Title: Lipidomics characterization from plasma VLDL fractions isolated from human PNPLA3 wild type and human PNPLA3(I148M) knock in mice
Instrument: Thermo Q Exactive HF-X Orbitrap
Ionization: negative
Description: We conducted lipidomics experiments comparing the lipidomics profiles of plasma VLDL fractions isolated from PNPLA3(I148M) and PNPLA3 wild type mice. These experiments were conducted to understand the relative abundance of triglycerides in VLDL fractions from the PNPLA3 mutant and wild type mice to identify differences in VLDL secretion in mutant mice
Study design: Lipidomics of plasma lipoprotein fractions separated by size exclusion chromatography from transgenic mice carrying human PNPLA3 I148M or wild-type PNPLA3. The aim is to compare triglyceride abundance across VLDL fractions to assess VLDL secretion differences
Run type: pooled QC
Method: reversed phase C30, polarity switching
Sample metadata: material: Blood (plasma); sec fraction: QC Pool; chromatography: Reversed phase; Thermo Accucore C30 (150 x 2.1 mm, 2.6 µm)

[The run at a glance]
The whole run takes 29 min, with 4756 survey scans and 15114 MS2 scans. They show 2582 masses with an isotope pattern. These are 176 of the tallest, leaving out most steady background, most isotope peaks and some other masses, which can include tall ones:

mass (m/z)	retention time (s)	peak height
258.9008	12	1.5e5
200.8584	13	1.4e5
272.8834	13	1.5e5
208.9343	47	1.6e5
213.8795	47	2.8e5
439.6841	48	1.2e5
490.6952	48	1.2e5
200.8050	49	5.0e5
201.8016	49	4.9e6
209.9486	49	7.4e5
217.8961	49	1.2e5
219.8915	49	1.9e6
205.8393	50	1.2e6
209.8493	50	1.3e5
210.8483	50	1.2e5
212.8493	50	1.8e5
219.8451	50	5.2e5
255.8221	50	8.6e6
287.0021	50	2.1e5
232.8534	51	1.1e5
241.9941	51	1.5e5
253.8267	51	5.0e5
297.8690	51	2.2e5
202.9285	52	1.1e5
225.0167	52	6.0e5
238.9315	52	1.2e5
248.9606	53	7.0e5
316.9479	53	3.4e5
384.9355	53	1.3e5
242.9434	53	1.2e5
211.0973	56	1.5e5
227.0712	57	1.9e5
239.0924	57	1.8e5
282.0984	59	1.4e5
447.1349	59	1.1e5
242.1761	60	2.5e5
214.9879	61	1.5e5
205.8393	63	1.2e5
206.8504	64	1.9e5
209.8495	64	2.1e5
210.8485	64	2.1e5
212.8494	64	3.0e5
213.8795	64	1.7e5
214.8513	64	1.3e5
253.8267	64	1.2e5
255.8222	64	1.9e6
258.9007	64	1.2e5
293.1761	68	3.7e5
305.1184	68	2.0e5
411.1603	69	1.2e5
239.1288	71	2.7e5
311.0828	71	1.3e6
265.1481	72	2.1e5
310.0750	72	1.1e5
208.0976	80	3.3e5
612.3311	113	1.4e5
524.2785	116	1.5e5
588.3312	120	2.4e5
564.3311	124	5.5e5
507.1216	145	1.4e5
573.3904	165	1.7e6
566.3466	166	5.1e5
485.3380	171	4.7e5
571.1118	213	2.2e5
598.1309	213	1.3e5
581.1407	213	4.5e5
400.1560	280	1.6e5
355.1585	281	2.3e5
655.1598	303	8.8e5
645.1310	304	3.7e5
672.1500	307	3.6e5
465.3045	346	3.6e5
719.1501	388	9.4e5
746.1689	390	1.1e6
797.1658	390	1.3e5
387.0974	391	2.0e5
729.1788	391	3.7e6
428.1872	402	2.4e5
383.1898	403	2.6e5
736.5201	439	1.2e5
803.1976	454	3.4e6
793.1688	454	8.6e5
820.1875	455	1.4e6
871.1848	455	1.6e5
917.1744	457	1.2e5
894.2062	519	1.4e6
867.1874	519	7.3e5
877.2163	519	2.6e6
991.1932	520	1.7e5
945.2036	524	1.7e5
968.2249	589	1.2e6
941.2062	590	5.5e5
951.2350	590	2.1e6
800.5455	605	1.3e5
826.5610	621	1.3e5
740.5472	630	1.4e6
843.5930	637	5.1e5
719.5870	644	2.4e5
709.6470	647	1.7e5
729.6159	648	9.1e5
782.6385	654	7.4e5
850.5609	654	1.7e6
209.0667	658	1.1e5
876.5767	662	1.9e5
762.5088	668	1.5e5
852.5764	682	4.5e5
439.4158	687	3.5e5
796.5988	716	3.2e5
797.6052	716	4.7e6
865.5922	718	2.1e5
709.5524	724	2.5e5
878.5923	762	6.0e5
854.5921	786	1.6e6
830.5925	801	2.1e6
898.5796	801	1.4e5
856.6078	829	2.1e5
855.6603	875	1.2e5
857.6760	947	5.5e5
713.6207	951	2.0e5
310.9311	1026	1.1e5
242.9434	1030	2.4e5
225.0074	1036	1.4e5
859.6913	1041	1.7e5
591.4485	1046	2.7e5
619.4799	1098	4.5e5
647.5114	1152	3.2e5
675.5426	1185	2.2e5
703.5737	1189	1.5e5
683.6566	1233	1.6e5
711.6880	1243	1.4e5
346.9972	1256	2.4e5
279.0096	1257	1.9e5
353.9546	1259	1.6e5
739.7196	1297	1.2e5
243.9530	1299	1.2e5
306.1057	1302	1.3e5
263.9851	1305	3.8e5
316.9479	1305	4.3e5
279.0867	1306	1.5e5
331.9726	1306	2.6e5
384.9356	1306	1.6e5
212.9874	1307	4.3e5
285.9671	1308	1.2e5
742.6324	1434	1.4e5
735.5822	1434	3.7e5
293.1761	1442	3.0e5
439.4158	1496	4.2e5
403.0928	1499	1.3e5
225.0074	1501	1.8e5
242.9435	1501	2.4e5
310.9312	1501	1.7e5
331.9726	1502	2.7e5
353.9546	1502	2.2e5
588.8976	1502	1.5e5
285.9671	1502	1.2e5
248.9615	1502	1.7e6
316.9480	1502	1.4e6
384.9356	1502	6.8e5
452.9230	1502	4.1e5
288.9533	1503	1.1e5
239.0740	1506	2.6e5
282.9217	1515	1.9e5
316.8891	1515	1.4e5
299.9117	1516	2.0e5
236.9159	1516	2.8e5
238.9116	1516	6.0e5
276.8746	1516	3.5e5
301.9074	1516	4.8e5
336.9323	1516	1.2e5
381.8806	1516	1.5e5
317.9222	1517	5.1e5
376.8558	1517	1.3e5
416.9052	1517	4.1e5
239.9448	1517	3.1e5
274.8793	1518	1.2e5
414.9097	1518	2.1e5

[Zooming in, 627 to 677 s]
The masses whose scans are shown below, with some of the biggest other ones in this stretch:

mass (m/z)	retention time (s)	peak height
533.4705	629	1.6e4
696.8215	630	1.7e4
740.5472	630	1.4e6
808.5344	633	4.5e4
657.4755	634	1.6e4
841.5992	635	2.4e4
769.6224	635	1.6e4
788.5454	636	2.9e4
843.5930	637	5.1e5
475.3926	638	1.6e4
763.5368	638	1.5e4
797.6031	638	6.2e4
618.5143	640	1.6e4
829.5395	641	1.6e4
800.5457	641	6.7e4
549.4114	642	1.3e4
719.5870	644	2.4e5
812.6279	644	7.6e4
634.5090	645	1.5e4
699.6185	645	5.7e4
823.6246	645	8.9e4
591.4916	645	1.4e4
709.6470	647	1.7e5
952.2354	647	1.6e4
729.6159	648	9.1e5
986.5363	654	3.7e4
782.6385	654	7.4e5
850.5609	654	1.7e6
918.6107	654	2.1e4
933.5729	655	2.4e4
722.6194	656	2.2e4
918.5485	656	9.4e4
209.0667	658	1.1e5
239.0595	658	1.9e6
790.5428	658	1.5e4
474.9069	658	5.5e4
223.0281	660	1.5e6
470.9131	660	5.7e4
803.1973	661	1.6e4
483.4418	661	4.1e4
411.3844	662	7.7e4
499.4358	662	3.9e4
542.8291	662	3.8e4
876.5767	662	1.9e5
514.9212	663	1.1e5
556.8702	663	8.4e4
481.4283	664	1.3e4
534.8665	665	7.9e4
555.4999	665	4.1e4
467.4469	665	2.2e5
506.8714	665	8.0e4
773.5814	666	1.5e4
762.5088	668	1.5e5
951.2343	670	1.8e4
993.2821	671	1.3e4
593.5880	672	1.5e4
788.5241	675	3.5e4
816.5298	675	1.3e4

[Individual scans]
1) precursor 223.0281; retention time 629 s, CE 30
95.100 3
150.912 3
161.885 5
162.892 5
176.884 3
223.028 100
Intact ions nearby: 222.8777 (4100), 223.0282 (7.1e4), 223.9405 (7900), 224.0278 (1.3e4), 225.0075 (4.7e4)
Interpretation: Reads as inorganic or metal-containing ion.

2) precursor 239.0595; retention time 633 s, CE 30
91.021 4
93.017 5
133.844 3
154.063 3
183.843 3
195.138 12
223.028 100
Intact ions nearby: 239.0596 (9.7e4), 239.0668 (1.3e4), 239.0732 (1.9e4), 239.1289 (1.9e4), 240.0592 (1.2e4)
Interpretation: Ranked ion formulas (unconfirmed): C8H15O6S-, score 0.45; C11H12ClN2O2-, score 0.19. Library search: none.

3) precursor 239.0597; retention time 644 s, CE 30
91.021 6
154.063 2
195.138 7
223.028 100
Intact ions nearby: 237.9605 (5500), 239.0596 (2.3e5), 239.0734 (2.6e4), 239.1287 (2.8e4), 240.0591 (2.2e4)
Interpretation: Ranked ion formulas (unconfirmed): C8H15O6S-, score 0.57. Top candidate: [M-H]- of C8H16O6S. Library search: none.

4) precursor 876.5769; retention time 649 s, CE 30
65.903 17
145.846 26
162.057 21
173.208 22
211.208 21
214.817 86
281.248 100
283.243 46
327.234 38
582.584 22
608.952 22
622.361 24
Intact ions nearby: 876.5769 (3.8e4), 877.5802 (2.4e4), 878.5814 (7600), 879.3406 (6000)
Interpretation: Likely the lipid PC 40:7 (C48H82NO8P, [M+HCOO]-).

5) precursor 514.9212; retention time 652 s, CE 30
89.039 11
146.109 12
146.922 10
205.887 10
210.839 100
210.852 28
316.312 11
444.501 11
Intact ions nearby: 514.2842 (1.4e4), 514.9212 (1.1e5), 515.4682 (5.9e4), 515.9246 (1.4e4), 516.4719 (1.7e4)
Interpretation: Reads as inorganic or metal-containing ion.

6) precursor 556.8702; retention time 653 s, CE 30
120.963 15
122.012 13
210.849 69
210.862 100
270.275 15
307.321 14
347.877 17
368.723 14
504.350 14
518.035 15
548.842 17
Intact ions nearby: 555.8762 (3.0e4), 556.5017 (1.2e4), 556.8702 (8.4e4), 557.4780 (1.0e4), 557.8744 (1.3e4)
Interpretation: Reads as inorganic or metal-containing ion.

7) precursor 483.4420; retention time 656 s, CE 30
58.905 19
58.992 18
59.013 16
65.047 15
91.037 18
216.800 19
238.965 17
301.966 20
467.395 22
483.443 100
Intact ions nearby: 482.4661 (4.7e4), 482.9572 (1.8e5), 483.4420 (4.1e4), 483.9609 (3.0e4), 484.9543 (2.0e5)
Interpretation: Tentative composition C30H59O4-. Much of the strong signal is not assigned to this ion. The spectrum may be mixed.

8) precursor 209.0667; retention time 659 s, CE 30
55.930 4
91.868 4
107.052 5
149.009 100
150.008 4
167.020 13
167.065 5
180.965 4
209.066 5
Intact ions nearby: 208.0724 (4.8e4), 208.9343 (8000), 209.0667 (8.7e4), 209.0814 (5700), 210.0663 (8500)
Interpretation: Tentative composition C7H13O7-.
Assigned peaks: 149.009 = C4H5O6- loss of C3H8O; 167.020 = C4H7O7- loss of C3H6; 209.066 = precursor

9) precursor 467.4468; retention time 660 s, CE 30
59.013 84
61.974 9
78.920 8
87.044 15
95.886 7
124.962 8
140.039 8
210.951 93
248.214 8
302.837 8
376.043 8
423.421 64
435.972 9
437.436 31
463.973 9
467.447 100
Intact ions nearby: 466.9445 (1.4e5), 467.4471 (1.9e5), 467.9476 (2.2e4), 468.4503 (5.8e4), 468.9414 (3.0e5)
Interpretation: The ion is C30H59O3-. A better scan would help confirm this.
Assigned peaks: 59.013 = C2H3O2-; 87.044 = C4H7O2-; 423.421 = C28H55O2- loss of C2H4O; 437.436 = C29H57O2- loss of CH2O; 467.447 = precursor

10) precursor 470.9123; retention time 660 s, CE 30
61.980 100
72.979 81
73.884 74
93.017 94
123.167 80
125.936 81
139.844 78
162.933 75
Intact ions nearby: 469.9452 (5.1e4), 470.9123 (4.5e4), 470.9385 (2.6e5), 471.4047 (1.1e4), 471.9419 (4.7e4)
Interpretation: Reads as inorganic or metal-containing ion. The spectrum may be mixed.

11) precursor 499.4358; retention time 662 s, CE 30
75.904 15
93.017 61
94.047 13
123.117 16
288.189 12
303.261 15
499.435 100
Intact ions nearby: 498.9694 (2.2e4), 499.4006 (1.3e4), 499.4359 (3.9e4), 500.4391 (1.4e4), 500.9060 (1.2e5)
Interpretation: Tentative composition C30H59O5-. Another ion of the same compound would help confirm this.

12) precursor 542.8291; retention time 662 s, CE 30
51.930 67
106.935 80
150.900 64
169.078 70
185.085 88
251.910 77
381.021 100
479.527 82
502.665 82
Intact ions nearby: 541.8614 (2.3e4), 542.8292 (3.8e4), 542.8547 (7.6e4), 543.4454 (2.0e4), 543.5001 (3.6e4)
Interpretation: Reads as inorganic or metal-containing ion. The spectrum may be mixed.

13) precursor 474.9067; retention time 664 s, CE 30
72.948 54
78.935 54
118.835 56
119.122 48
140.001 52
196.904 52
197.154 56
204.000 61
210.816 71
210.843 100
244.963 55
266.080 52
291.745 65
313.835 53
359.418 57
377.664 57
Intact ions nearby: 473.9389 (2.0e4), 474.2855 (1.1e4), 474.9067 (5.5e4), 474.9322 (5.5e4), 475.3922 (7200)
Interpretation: Reads as inorganic or metal-containing ion. The spectrum may be mixed.

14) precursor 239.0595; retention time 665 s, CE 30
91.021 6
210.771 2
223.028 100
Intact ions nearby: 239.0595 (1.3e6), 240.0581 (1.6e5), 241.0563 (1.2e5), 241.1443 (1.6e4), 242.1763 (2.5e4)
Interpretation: Ranked ion formulas (unconfirmed): C11H12ClN2O2-, score 0.76; C8H15O6S-, score 0.13. Top candidate: [M-H]- of C11H13ClN2O2. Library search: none.

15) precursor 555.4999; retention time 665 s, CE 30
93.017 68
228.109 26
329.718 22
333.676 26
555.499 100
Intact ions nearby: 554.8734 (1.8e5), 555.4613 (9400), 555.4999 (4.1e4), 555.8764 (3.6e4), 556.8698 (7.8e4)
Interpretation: Tentative composition C34H67O5-. Another ion of the same compound would help confirm this. Much of the strong signal is not assigned to this ion. The spectrum may be mixed.

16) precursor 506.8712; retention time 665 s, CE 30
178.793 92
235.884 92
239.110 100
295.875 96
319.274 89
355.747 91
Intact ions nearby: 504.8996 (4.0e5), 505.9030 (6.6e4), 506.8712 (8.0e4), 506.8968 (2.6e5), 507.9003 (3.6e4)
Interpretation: Reads as inorganic or metal-containing ion. The spectrum may be mixed.

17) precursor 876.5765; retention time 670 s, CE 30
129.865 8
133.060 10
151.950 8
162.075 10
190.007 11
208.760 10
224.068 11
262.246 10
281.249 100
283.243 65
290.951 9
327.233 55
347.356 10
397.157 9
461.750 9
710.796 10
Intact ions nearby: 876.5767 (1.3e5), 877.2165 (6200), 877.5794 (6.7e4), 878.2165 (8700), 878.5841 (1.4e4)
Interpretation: Ion C49H83NO10P-, likely [M+HCOO]- of C48H82NO8P; structure open. Likely class: Glycerophospholipids.
Assigned peaks: 224.068 = C7H15NO5P-; 281.249 = C18H33O2-; 283.243 = C21H31-; 327.233 = C22H31O2-; 397.157 = C23H26O4P-

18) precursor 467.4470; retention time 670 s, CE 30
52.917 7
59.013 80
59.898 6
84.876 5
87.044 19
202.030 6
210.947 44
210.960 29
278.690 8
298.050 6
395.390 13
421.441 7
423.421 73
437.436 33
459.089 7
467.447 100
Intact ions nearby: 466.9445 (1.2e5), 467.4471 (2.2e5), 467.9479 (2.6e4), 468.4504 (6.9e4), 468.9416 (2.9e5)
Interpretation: The ion is C30H59O3-.

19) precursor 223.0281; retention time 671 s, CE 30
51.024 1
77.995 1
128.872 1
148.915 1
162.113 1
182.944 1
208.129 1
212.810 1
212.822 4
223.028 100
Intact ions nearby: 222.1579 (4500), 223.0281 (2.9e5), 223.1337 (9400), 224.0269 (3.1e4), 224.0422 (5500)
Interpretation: Reads as inorganic or metal-containing ion.

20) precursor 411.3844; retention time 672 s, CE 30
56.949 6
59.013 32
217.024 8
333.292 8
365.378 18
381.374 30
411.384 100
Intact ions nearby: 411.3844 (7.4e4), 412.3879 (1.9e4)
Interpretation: The ion is C26H51O3-.

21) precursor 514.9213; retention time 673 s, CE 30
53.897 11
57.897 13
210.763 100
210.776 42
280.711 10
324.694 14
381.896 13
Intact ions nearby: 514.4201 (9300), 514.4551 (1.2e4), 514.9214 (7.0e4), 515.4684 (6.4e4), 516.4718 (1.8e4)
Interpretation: Reads as inorganic or metal-containing ion.

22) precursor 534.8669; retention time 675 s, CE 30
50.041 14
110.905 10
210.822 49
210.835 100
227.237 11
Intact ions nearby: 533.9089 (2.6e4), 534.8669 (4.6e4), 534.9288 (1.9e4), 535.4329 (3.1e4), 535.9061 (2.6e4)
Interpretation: Reads as inorganic or metal-containing ion.

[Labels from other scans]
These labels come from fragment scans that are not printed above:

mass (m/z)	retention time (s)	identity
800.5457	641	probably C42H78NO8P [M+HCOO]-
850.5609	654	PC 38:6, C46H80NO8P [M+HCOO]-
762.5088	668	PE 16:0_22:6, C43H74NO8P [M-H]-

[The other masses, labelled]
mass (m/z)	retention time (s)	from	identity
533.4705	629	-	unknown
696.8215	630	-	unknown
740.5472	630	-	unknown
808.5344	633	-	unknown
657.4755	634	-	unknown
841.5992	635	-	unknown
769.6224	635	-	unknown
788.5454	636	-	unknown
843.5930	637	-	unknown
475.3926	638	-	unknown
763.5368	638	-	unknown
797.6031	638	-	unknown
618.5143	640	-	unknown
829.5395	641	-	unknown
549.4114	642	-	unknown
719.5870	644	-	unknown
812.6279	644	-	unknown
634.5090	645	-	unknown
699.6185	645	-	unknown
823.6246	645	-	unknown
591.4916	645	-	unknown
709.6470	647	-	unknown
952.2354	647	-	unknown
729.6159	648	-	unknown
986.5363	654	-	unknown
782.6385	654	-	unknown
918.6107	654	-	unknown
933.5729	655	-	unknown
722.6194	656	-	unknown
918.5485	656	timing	probably [M+HCOO+HCOONa]- of the molecule that gives 850.5609 (PC 38:6)
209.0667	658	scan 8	tentatively C7H13O7-
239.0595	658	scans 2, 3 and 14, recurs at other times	unknown (perhaps background, or a peak's tail)
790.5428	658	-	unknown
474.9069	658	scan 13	probably an inorganic or metal-containing ion
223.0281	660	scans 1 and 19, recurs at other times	probably an inorganic or metal-containing ion (perhaps background, or a peak's tail)
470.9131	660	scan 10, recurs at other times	probably an inorganic or metal-containing ion (perhaps background, or a peak's tail)
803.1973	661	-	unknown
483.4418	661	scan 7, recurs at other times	tentatively C30H59O4- (the spectrum may be mixed) (perhaps background, or a peak's tail)
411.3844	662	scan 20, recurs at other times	probably C26H51O3- (perhaps background, or a peak's tail)
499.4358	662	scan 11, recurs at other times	tentatively C30H59O5- (perhaps background, or a peak's tail)
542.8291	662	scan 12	probably an inorganic or metal-containing ion
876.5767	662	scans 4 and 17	likely PC 40:7, C48H82NO8P [M+HCOO]-
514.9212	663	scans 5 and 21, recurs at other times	probably an inorganic or metal-containing ion (perhaps background, or a peak's tail)
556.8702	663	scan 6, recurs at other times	probably an inorganic or metal-containing ion (perhaps background, or a peak's tail)
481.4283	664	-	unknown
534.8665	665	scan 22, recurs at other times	probably an inorganic or metal-containing ion (perhaps background, or a peak's tail)
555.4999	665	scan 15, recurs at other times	tentatively C34H67O5- (the spectrum may be mixed) (perhaps background, or a peak's tail)
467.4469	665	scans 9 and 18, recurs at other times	probably C30H59O3- (perhaps background, or a peak's tail)
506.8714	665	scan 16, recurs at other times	probably an inorganic or metal-containing ion (perhaps background, or a peak's tail)
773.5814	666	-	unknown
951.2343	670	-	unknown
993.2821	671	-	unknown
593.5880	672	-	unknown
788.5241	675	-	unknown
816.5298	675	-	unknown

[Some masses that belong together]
- At 654 s, 2 masses probably come from one molecule, PC 38:6 (C46H80NO8P): 850.5609 [M+HCOO]- and 918.5485 [M+HCOO+HCOONa]-.